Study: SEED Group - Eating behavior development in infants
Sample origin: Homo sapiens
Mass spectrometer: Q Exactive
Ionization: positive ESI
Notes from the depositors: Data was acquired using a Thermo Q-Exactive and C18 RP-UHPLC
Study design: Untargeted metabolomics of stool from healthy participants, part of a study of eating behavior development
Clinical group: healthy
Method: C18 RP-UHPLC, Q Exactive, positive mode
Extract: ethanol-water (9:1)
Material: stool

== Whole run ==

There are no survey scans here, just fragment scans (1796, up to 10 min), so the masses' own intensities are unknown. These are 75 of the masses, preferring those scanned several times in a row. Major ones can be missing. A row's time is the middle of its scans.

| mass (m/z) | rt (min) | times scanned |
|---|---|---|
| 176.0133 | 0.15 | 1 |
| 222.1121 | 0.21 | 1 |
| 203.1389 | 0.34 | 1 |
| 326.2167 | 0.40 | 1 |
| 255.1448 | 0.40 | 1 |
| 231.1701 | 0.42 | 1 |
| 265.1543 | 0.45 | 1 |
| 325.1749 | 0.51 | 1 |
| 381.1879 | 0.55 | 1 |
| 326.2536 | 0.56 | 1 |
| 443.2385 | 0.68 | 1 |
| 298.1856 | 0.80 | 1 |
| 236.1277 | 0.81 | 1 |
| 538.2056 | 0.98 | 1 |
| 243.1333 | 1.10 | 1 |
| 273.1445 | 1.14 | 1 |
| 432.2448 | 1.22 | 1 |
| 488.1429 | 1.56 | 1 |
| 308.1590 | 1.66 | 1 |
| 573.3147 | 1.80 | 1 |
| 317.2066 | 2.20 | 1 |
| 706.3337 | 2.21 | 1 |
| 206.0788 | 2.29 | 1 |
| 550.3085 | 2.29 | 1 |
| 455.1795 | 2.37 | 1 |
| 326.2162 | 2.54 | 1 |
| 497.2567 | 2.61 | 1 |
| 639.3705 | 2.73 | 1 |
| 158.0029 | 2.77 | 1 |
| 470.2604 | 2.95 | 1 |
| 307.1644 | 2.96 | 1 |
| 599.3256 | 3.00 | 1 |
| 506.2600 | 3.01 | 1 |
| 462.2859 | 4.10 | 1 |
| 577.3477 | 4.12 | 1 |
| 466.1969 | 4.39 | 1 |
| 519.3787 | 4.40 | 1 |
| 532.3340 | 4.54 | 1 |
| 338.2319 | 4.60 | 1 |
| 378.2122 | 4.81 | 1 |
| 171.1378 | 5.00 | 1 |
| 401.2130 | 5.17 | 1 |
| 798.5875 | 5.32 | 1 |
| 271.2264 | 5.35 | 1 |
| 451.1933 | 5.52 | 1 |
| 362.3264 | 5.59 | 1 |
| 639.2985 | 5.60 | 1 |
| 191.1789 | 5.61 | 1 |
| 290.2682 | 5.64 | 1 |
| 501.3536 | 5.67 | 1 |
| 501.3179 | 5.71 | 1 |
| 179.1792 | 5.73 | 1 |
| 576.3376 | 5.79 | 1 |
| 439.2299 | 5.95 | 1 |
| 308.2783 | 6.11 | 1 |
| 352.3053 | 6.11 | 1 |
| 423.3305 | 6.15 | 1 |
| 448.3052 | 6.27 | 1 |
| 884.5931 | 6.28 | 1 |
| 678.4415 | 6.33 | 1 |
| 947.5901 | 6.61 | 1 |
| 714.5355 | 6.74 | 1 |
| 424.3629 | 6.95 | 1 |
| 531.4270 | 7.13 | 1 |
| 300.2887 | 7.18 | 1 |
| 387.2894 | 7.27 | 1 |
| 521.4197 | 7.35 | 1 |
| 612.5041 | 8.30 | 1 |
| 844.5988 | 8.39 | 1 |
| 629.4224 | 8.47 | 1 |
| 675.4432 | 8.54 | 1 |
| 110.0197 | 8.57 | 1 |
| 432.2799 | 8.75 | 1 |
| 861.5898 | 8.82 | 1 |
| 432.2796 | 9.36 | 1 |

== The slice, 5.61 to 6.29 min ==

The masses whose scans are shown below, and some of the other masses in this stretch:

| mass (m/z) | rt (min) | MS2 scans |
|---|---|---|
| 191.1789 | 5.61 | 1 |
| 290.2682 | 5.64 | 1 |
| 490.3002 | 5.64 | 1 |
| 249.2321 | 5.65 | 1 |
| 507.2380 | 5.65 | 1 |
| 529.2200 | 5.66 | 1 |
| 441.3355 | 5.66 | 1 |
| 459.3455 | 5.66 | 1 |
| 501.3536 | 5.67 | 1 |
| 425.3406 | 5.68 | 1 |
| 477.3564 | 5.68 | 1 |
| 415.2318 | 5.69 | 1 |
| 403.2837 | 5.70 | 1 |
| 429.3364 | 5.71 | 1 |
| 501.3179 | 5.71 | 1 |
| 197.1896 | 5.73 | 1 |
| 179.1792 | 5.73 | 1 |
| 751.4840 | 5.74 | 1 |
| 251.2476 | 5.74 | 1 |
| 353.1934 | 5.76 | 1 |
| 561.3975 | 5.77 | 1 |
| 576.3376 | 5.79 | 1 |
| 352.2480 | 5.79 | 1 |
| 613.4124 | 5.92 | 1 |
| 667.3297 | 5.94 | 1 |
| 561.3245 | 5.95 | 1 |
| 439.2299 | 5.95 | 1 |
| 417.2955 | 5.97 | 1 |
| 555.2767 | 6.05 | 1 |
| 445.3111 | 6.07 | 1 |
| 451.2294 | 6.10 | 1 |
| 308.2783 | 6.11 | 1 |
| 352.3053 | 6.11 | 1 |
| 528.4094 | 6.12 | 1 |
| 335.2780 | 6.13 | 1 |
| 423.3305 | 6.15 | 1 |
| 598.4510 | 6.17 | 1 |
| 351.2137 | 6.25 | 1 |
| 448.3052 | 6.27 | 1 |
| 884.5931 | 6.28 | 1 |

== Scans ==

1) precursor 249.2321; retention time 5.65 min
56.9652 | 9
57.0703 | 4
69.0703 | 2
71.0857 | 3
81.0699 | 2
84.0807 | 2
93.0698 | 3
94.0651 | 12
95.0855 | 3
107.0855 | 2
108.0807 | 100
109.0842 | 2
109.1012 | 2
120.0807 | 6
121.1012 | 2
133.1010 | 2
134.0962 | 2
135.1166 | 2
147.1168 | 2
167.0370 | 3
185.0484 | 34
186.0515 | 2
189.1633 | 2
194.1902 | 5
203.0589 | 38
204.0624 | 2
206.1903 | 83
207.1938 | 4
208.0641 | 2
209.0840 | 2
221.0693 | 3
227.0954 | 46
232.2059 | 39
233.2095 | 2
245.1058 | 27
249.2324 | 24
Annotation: Composition C16H29N2+; not identified further. (p = 0.99).
Annotated peaks:
m/z 249.2324 C16H29N2+ (precursor)
m/z 232.2059 C16H26N+ (NH3 lost)
m/z 206.1903 C14H24N+ (C2H5N lost)
m/z 194.1902 C13H24N+ (C3H5N lost)
m/z 120.0807 C8H10N+
m/z 108.0807 C7H10N+
m/z 94.0651 C6H8N+
m/z 57.0703 C4H9+

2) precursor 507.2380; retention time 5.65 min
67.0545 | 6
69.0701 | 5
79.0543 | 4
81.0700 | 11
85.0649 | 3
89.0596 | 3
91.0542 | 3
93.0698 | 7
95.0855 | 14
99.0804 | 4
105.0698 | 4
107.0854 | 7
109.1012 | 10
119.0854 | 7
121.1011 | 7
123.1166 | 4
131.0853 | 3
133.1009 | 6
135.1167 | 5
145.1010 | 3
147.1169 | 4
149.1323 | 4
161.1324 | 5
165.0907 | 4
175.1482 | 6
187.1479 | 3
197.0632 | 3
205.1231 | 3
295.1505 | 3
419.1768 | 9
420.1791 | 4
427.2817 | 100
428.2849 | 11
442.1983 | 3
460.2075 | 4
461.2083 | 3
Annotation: Tentative composition C25H40NaO7S+. (p = 0.55).
Annotated peaks:
m/z 427.2817 C25H40NaO4+ (SO3 lost)
m/z 175.1482 C13H19+
m/z 165.0907 C10H13O2+
m/z 161.1324 C12H17+
m/z 149.1323 C11H17+
m/z 147.1169 C11H15+
m/z 135.1167 C10H15+
m/z 121.1011 C9H13+
m/z 119.0854 C9H11+
m/z 109.1012 C8H13+
m/z 107.0854 C8H11+
m/z 105.0698 C8H9+
m/z 95.0855 C7H11+
m/z 93.0698 C7H9+
m/z 81.0700 C6H9+
m/z 69.0701 C5H9+
m/z 67.0545 C5H7+

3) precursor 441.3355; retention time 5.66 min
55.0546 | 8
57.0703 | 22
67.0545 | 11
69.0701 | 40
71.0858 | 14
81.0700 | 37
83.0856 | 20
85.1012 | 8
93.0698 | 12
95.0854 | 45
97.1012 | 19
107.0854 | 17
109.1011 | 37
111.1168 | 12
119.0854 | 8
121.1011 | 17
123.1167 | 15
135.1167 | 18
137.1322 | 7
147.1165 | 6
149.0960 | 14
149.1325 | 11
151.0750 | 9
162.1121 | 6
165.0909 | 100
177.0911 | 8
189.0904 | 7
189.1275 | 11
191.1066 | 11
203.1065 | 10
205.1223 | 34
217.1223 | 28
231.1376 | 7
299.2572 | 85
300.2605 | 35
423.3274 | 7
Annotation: Composition C29H45O3+; not identified further. (p = 0.99).
Annotated peaks:
m/z 423.3274 C29H43O2+ (H2O lost)
m/z 299.2572 C18H35O3+
m/z 231.1376 C15H19O2+
m/z 217.1223 C14H17O2+
m/z 205.1223 C13H17O2+
m/z 203.1065 C13H15O2+
m/z 191.1066 C12H15O2+
m/z 189.1275 C13H17O+
m/z 189.0904 C12H13O2+
m/z 177.0911 C11H13O2+
m/z 165.0909 C10H13O2+
m/z 151.0750 C9H11O2+
m/z 149.1325 C11H17+
m/z 149.0960 C10H13O+
m/z 147.1165 C11H15+
m/z 137.1322 C10H17+
m/z 135.1167 C10H15+
m/z 123.1167 C9H15+
m/z 121.1011 C9H13+
m/z 119.0854 C9H11+
m/z 111.1168 C8H15+
m/z 109.1011 C8H13+
m/z 107.0854 C8H11+
m/z 97.1012 C7H13+
m/z 95.0854 C7H11+
m/z 93.0698 C7H9+
m/z 85.1012 C6H13+
m/z 83.0856 C6H11+
m/z 81.0700 C6H9+
m/z 71.0858 C5H11+
m/z 69.0701 C5H9+
m/z 67.0545 C5H7+
m/z 57.0703 C4H9+
m/z 55.0546 C4H7+

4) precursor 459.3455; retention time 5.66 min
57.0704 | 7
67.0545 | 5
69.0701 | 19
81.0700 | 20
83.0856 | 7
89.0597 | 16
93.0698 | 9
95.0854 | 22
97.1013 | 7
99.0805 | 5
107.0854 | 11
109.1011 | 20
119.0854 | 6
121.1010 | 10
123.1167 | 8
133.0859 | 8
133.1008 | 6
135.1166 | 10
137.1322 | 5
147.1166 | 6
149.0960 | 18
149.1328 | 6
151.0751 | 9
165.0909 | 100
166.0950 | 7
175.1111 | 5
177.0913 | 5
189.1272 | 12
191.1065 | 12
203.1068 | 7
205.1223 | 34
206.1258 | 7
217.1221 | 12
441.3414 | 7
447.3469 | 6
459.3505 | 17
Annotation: Ion C29H47O4+, likely [M+H]+ of C29H46O4; structure open. (p = 0.79). Likely class: Prenol lipids.
Possible structures for C29H46O4 [M+H]+ (probability):
CC(=CCCC(C)CCCC(C)CCCC1(C)CCc2c(C)c(O)c(C)c(C)c2O1)C(=O)O (in silico), p=0.09
Cc1c(C)c2c(c(C=O)c1O)CCC(C)(C(=O)CCC(C)CCCC(C)CCCC(C)C)O2, p=0.07
Cc1c(C)c2c(c(C)c1OCCCCC(=O)O)CCC(C)(C=CCC(C)CCCC(C)C)O2, p=0.04
other, p=0.80
Annotated peaks:
m/z 459.3505 C29H47O4+ (precursor)
m/z 217.1221 C14H17O2+
m/z 205.1223 C13H17O2+
m/z 203.1068 C13H15O2+
m/z 191.1065 C12H15O2+
m/z 189.1272 C13H17O+
m/z 177.0913 C11H13O2+
m/z 175.1111 C12H15O+
m/z 165.0909 C10H13O2+
m/z 151.0751 C9H11O2+
m/z 149.1328 C11H17+
m/z 149.0960 C10H13O+
m/z 147.1166 C11H15+
m/z 137.1322 C10H17+
m/z 135.1166 C10H15+
m/z 123.1167 C9H15+
m/z 121.1010 C9H13+
m/z 119.0854 C9H11+
m/z 109.1011 C8H13+
m/z 107.0854 C8H11+
m/z 99.0805 C6H11O+
m/z 97.1013 C7H13+
m/z 95.0854 C7H11+
m/z 93.0698 C7H9+
m/z 83.0856 C6H11+
m/z 81.0700 C6H9+
m/z 69.0701 C5H9+
m/z 67.0545 C5H7+
m/z 57.0704 C4H9+

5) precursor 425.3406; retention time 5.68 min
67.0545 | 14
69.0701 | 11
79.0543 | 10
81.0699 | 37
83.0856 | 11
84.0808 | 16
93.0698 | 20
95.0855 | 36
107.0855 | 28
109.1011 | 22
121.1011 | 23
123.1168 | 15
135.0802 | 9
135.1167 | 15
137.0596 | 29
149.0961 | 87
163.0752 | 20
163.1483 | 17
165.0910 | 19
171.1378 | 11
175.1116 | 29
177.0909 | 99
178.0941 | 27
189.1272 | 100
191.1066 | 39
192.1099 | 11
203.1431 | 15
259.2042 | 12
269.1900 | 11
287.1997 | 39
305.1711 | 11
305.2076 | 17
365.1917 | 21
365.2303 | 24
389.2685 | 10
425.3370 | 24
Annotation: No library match. Formula: undetermined. By mass alone: 163.1483 C12H19+, 149.0961 C10H13O+, 135.1167 C10H15+, 123.1168 C9H15+, 121.1011 C9H13+, 109.1011 C8H13+, 107.0855 C8H11+, 95.0855 C7H11+, 93.0698 C7H9+, 84.0808 C5H10N+, 83.0856 C6H11+, 81.0699 C6H9+, 79.0543 C6H7+, 69.0701 C5H9+, 67.0545 C5H7+. Often a marker: 84.0808 (lysine or pipecolate immonium); isomers are possible.

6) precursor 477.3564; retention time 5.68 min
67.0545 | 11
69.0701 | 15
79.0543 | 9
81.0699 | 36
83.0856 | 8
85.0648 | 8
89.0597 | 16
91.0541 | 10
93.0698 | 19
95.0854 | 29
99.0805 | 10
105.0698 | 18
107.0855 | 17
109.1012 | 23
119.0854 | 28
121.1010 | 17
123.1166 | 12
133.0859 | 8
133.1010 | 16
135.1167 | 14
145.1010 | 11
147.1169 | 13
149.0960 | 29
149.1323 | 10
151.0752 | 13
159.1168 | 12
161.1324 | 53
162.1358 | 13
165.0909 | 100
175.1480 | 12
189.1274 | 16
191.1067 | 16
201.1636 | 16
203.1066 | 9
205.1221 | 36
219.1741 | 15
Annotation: Composition C29H49O5+; not identified further. (p = 0.99). Likely class: Prenol lipids.
Annotated peaks:
m/z 219.1741 C15H23O+
m/z 205.1221 C13H17O2+
m/z 203.1066 C13H15O2+
m/z 201.1636 C15H21+
m/z 191.1067 C12H15O2+
m/z 189.1274 C13H17O+
m/z 175.1480 C13H19+
m/z 165.0909 C10H13O2+
m/z 161.1324 C12H17+
m/z 159.1168 C12H15+
m/z 151.0752 C9H11O2+
m/z 149.1323 C11H17+
m/z 149.0960 C10H13O+
m/z 147.1169 C11H15+
m/z 145.1010 C11H13+
m/z 135.1167 C10H15+
m/z 123.1166 C9H15+
m/z 121.1010 C9H13+
m/z 119.0854 C9H11+
m/z 109.1012 C8H13+
m/z 107.0855 C8H11+
m/z 105.0698 C8H9+
m/z 99.0805 C6H11O+
m/z 95.0854 C7H11+
m/z 93.0698 C7H9+
m/z 91.0541 C7H7+
m/z 85.0648 C5H9O+
m/z 83.0856 C6H11+
m/z 81.0699 C6H9+
m/z 79.0543 C6H7+
m/z 69.0701 C5H9+
m/z 67.0545 C5H7+

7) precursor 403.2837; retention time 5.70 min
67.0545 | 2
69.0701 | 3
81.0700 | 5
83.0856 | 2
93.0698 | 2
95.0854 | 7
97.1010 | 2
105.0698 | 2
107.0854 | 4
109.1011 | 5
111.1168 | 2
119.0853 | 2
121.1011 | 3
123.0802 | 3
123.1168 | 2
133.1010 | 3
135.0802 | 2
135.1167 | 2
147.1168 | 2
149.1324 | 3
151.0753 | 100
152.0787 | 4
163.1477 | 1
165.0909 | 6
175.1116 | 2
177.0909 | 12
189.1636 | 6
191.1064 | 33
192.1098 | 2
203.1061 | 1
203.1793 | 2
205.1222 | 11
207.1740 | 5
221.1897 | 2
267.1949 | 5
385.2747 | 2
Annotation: Composition C25H39O4+; not identified further. (p = 0.99). Likely class: Prenol lipids.
Annotated peaks:
m/z 267.1949 C16H27O3+
m/z 207.1740 C14H23O+
m/z 205.1222 C13H17O2+
m/z 191.1064 C12H15O2+
m/z 189.1636 C14H21+
m/z 177.0909 C11H13O2+
m/z 165.0909 C10H13O2+
m/z 151.0753 C9H11O2+
m/z 109.1011 C8H13+
m/z 95.0854 C7H11+
m/z 81.0700 C6H9+

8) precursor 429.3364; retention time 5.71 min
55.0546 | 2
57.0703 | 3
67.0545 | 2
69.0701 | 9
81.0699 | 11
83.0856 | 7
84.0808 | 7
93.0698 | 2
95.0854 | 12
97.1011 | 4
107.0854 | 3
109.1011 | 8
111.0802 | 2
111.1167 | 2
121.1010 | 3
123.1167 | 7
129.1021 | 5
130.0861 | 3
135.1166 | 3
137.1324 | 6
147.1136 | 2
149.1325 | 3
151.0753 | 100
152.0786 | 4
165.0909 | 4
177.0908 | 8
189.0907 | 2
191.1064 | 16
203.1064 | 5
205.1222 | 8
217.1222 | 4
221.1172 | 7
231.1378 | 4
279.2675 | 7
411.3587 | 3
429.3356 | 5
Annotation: Composition C28H45O3+; not identified further. (p = 0.99). Likely class: Prenol lipids.
Possible structures (probability):
13'-Carboxy-gamma-tocopherol, Cc1c(O)cc2c(c1C)OC(C)(CCCC(C)CCCC(C)CCCC(C)C(=O)O)CC2 as [M+H-H2O]+, p=0.14
CC(C)=CCCC(C)=CCCC(C)=CCCC(C)(O)CCc1cc(O)c(C)c(C)c1O as [M+H]+, p=0.05
CC(C)=CCCC(C)=CCCC(C)=CCCC(C)(O)CCc1c(C)c(O)cc(C)c1O as [M+H]+, p=0.04
other, p=0.77
Annotated peaks:
m/z 429.3356 C28H45O3+ (precursor)
m/z 279.2675 C19H35O+
m/z 231.1378 C15H19O2+
m/z 221.1172 C13H17O3+
m/z 217.1222 C14H17O2+
m/z 205.1222 C13H17O2+
m/z 203.1064 C13H15O2+
m/z 191.1064 C12H15O2+
m/z 177.0908 C11H13O2+
m/z 151.0753 C9H11O2+
m/z 137.1324 C10H17+
m/z 123.1167 C9H15+
m/z 109.1011 C8H13+
m/z 95.0854 C7H11+
m/z 83.0856 C6H11+
m/z 81.0699 C6H9+
m/z 69.0701 C5H9+

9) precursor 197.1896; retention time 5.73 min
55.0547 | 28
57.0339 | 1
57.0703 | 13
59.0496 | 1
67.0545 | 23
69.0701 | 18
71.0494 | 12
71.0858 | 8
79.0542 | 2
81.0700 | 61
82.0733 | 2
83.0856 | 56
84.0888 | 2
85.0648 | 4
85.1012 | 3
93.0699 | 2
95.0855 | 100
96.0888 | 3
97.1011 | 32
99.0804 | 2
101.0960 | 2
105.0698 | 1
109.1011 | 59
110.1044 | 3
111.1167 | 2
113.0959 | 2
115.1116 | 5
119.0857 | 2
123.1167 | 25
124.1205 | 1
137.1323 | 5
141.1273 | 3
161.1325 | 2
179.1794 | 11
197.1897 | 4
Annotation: Composition C13H25O+; not identified further. (p = 0.92).
Annotated peaks:
m/z 197.1897 C13H25O+ (precursor)
m/z 179.1794 C13H23+ (H2O lost)
m/z 137.1323 C10H17+ (C3H8O lost)
m/z 123.1167 C9H15+ (C4H10O lost)
m/z 115.1116 C7H15O+ (C6H10 lost)
m/z 109.1011 C8H13+ (C5H12O lost)
m/z 97.1011 C7H13+
m/z 95.0855 C7H11+
m/z 83.0856 C6H11+
m/z 81.0700 C6H9+
m/z 71.0858 C5H11+
m/z 71.0494 C4H7O+
m/z 69.0701 C5H9+
m/z 67.0545 C5H7+
m/z 57.0703 C4H9+
m/z 55.0547 C4H7+

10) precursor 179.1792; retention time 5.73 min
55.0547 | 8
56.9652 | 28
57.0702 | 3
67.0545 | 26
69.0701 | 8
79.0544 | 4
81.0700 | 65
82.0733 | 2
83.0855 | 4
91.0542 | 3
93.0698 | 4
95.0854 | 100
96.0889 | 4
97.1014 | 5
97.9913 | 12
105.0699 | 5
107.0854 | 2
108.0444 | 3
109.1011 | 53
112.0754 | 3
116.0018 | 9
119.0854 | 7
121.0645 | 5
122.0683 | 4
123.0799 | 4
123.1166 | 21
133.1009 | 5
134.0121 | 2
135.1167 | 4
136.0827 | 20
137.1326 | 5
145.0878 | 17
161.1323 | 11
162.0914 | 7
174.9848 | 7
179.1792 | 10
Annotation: Composition C13H23+; not identified further. (p = 1.00).
Annotated peaks:
m/z 179.1792 C13H23+ (precursor)
m/z 137.1326 C10H17+ (C3H6 lost)
m/z 135.1167 C10H15+ (C3H8 lost)
m/z 123.1166 C9H15+ (C4H8 lost)
m/z 109.1011 C8H13+ (C5H10 lost)
m/z 97.1014 C7H13+ (C6H10 lost)
m/z 95.0854 C7H11+ (C6H12 lost)
m/z 93.0698 C7H9+ (C6H14 lost)
m/z 83.0855 C6H11+ (C7H12 lost)
m/z 81.0700 C6H9+ (C7H14 lost)
m/z 69.0701 C5H9+
m/z 67.0545 C5H7+
m/z 55.0547 C4H7+

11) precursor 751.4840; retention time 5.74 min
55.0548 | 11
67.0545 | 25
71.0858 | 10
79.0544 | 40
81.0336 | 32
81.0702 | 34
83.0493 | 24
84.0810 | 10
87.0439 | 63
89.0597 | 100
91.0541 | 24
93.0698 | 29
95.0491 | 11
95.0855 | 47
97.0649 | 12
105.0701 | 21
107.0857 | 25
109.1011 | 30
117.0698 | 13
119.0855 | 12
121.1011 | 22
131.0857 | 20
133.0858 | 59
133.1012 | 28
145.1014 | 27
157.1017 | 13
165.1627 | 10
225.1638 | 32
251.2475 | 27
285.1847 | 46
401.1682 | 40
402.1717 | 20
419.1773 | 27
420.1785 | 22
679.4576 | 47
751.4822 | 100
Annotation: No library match. Tentative formulas, best first: C39H67N4O10+ 0.10. By mass alone: 157.1017 C12H13+, 145.1014 C11H13+, 131.0857 C10H11+, 121.1011 C9H13+, 119.0855 C9H11+, 117.0698 C9H9+, 109.1011 C8H13+, 107.0857 C8H11+, 105.0701 C8H9+, 97.0649 C6H9O+, 95.0855 C7H11+, 95.0491 C6H7O+, 93.0698 C7H9+, 91.0541 C7H7+, 89.0597 C4H9O2+, 87.0439 C4H7O2+, 84.0810 C5H10N+, 83.0493 C5H7O+, 81.0702 C6H9+, 81.0336 C5H5O+, 79.0544 C6H7+, 71.0858 C5H11+, 67.0545 C5H7+, 55.0548 C4H7+. Often a marker: 91.0541 (benzyl or tropylium), 89.0597 (polyethylene glycol unit); isomers are possible.

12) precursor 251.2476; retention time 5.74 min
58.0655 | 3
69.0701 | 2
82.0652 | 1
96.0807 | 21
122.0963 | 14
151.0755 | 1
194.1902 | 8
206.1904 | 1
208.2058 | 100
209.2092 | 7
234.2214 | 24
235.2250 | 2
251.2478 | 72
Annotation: Composition C16H31N2+; not identified further. (p = 0.99).
Annotated peaks:
m/z 251.2478 C16H31N2+ (precursor)
m/z 234.2214 C16H28N+ (NH3 lost)
m/z 208.2058 C14H26N+ (C2H5N lost)
m/z 194.1902 C13H24N+ (C3H7N lost)
m/z 122.0963 C8H12N+
m/z 96.0807 C6H10N+

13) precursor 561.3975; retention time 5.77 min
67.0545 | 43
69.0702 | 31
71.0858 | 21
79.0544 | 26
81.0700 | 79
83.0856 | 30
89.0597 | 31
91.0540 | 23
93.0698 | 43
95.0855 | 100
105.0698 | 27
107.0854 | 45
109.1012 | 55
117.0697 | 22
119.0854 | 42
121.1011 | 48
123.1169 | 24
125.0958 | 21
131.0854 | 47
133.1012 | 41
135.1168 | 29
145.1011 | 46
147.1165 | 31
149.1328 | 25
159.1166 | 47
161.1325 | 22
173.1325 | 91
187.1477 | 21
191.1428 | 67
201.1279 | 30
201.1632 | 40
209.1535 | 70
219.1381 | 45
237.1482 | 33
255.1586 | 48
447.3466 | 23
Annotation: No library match. Tentative formulas, best first: C30H57O9+ 0.43. By mass alone: 173.1325 C13H17+, 161.1325 C12H17+, 159.1166 C12H15+, 149.1328 C11H17+, 147.1165 C11H15+, 145.1011 C11H13+, 135.1168 C10H15+, 131.0854 C10H11+, 123.1169 C9H15+, 121.1011 C9H13+, 119.0854 C9H11+, 117.0697 C9H9+, 109.1012 C8H13+, 107.0854 C8H11+, 105.0698 C8H9+, 95.0855 C7H11+, 93.0698 C7H9+, 91.0540 C7H7+, 89.0597 C4H9O2+, 83.0856 C6H11+, 81.0700 C6H9+, 79.0544 C6H7+, 71.0858 C5H11+, 69.0702 C5H9+, 67.0545 C5H7+. Often a marker: 91.0540 (benzyl or tropylium), 89.0597 (polyethylene glycol unit); isomers are possible.

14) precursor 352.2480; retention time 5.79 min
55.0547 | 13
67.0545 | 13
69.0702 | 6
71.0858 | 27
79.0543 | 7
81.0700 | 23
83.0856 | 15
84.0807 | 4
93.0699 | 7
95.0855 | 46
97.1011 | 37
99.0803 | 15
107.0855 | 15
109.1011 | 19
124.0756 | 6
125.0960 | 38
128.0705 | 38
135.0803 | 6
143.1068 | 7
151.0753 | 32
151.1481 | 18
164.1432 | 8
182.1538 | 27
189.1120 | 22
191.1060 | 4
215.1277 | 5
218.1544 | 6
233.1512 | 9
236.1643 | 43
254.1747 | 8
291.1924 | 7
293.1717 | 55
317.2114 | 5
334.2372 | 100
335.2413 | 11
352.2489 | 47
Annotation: Ion C20H34NO4+, likely [M+H]+ of C20H33NO4; structure open. (p = 0.73).
Annotated peaks:
m/z 352.2489 C20H34NO4+ (precursor)
m/z 334.2372 C20H32NO3+ (H2O lost)
m/z 317.2114 C20H29O3+ (H2O + NH3 lost)
m/z 254.1747 C14H24NO3+ (C6H10O lost)
m/z 236.1643 C14H22NO2+
m/z 218.1544 C14H20NO+
m/z 215.1277 C11H19O4+
m/z 191.1060 C12H15O2+
m/z 189.1120 C9H17O4+
m/z 182.1538 C11H20NO+
m/z 164.1432 C11H18N+
m/z 151.1481 C11H19+
m/z 151.0753 C9H11O2+
m/z 143.1068 C8H15O2+
m/z 135.0803 C9H11O+
m/z 128.0705 C6H10NO2+
m/z 125.0960 C8H13O+
m/z 124.0756 C7H10NO+
m/z 109.1011 C8H13+
m/z 107.0855 C8H11+
m/z 99.0803 C6H11O+
m/z 97.1011 C7H13+
m/z 95.0855 C7H11+
m/z 93.0699 C7H9+
m/z 84.0807 C5H10N+
m/z 83.0856 C6H11+
m/z 81.0700 C6H9+
m/z 79.0543 C6H7+
m/z 71.0858 C5H11+
m/z 69.0702 C5H9+
m/z 67.0545 C5H7+
m/z 55.0547 C4H7+

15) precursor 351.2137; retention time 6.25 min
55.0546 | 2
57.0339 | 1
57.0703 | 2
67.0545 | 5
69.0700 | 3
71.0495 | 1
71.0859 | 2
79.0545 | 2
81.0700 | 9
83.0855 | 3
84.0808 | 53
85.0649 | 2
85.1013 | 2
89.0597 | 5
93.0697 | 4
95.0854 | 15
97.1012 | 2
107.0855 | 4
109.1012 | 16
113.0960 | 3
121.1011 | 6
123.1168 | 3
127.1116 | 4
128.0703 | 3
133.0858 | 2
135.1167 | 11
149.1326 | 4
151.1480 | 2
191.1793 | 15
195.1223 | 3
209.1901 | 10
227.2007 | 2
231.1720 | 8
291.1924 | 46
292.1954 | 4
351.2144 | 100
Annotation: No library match. Formula: undetermined. Mass differences fit C2H4O2 to 291.1924. By mass alone: 149.1326 C11H17+, 135.1167 C10H15+, 121.1011 C9H13+, 113.0960 C7H13O+, 109.1012 C8H13+, 107.0855 C8H11+, 95.0854 C7H11+, 93.0697 C7H9+, 89.0597 C4H9O2+, 84.0808 C5H10N+, 83.0855 C6H11+, 81.0700 C6H9+, 69.0700 C5H9+, 67.0545 C5H7+. Often a marker: 84.0808 (lysine or pipecolate immonium); isomers are possible.

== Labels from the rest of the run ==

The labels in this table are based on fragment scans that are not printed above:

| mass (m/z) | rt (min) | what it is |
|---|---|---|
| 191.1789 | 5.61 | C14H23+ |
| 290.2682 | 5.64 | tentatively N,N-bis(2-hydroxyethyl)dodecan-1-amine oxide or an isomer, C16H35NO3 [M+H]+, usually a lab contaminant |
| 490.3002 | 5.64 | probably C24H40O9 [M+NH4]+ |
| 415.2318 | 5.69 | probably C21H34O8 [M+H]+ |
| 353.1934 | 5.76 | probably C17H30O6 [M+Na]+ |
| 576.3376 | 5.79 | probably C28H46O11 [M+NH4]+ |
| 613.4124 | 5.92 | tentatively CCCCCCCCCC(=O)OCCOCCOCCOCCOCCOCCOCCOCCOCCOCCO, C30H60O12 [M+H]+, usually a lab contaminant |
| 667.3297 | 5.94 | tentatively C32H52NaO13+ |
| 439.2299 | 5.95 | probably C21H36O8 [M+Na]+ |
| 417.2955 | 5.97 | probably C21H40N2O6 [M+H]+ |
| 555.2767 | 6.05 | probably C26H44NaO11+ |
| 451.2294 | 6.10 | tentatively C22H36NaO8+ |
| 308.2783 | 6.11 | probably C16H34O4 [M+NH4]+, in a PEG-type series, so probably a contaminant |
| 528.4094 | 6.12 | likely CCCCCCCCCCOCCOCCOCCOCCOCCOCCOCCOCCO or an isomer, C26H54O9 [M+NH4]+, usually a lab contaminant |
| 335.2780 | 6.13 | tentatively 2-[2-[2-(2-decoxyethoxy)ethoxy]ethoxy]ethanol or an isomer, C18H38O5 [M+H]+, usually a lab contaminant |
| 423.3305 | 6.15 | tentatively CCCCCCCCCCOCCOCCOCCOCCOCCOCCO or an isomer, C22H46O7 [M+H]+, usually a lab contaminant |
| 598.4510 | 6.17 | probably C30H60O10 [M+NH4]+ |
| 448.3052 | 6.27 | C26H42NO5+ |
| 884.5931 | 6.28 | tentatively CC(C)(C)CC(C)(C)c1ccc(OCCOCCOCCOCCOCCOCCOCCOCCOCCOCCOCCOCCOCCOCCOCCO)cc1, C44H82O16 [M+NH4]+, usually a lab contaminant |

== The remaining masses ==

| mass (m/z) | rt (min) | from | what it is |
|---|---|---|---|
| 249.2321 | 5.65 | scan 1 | C16H29N2+ |
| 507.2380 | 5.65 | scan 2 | tentatively C25H40NaO7S+ |
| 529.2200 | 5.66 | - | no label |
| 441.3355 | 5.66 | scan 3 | C29H45O3+ |
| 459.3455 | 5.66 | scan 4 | probably C29H46O4 [M+H]+ |
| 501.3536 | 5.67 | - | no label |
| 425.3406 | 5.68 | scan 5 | no label |
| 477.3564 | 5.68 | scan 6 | C29H49O5+ |
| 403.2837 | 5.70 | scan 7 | C25H39O4+ |
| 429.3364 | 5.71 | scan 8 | C28H45O3+ |
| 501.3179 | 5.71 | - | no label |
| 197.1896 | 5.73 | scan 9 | C13H25O+ |
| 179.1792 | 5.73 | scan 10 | C13H23+ |
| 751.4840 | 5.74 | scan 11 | no label |
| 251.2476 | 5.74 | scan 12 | C16H31N2+ |
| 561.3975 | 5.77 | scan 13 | no label |
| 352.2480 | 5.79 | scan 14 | probably C20H33NO4 [M+H]+ |
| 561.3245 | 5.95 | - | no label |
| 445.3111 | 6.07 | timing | probably [M+Na]+ of the molecule that gives 423.3305 (tentatively CCCCCCCCCCOCCOCCOCCOCCOCCOCCO or an isomer), usually a lab contaminant |
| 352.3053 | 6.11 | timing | probably [M+NH4]+ of the molecule that gives 335.2780 (C18H38O5), usually a lab contaminant |
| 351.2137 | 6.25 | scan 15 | no label |

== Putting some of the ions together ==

- At 6.13 min, 2 masses probably come from one molecule, tentatively 2-[2-[2-(2-decoxyethoxy)ethoxy]ethoxy]ethanol or an isomer (C18H38O5), usually a lab contaminant: 335.2780 [M+H]+ and 352.3053 [M+NH4]+.
- At 6.15 min, 2 masses probably come from one molecule, tentatively CCCCCCCCCCOCCOCCOCCOCCOCCOCCO or an isomer (C22H46O7), usually a lab contaminant: 423.3305 [M+H]+ and 445.3111 [M+Na]+.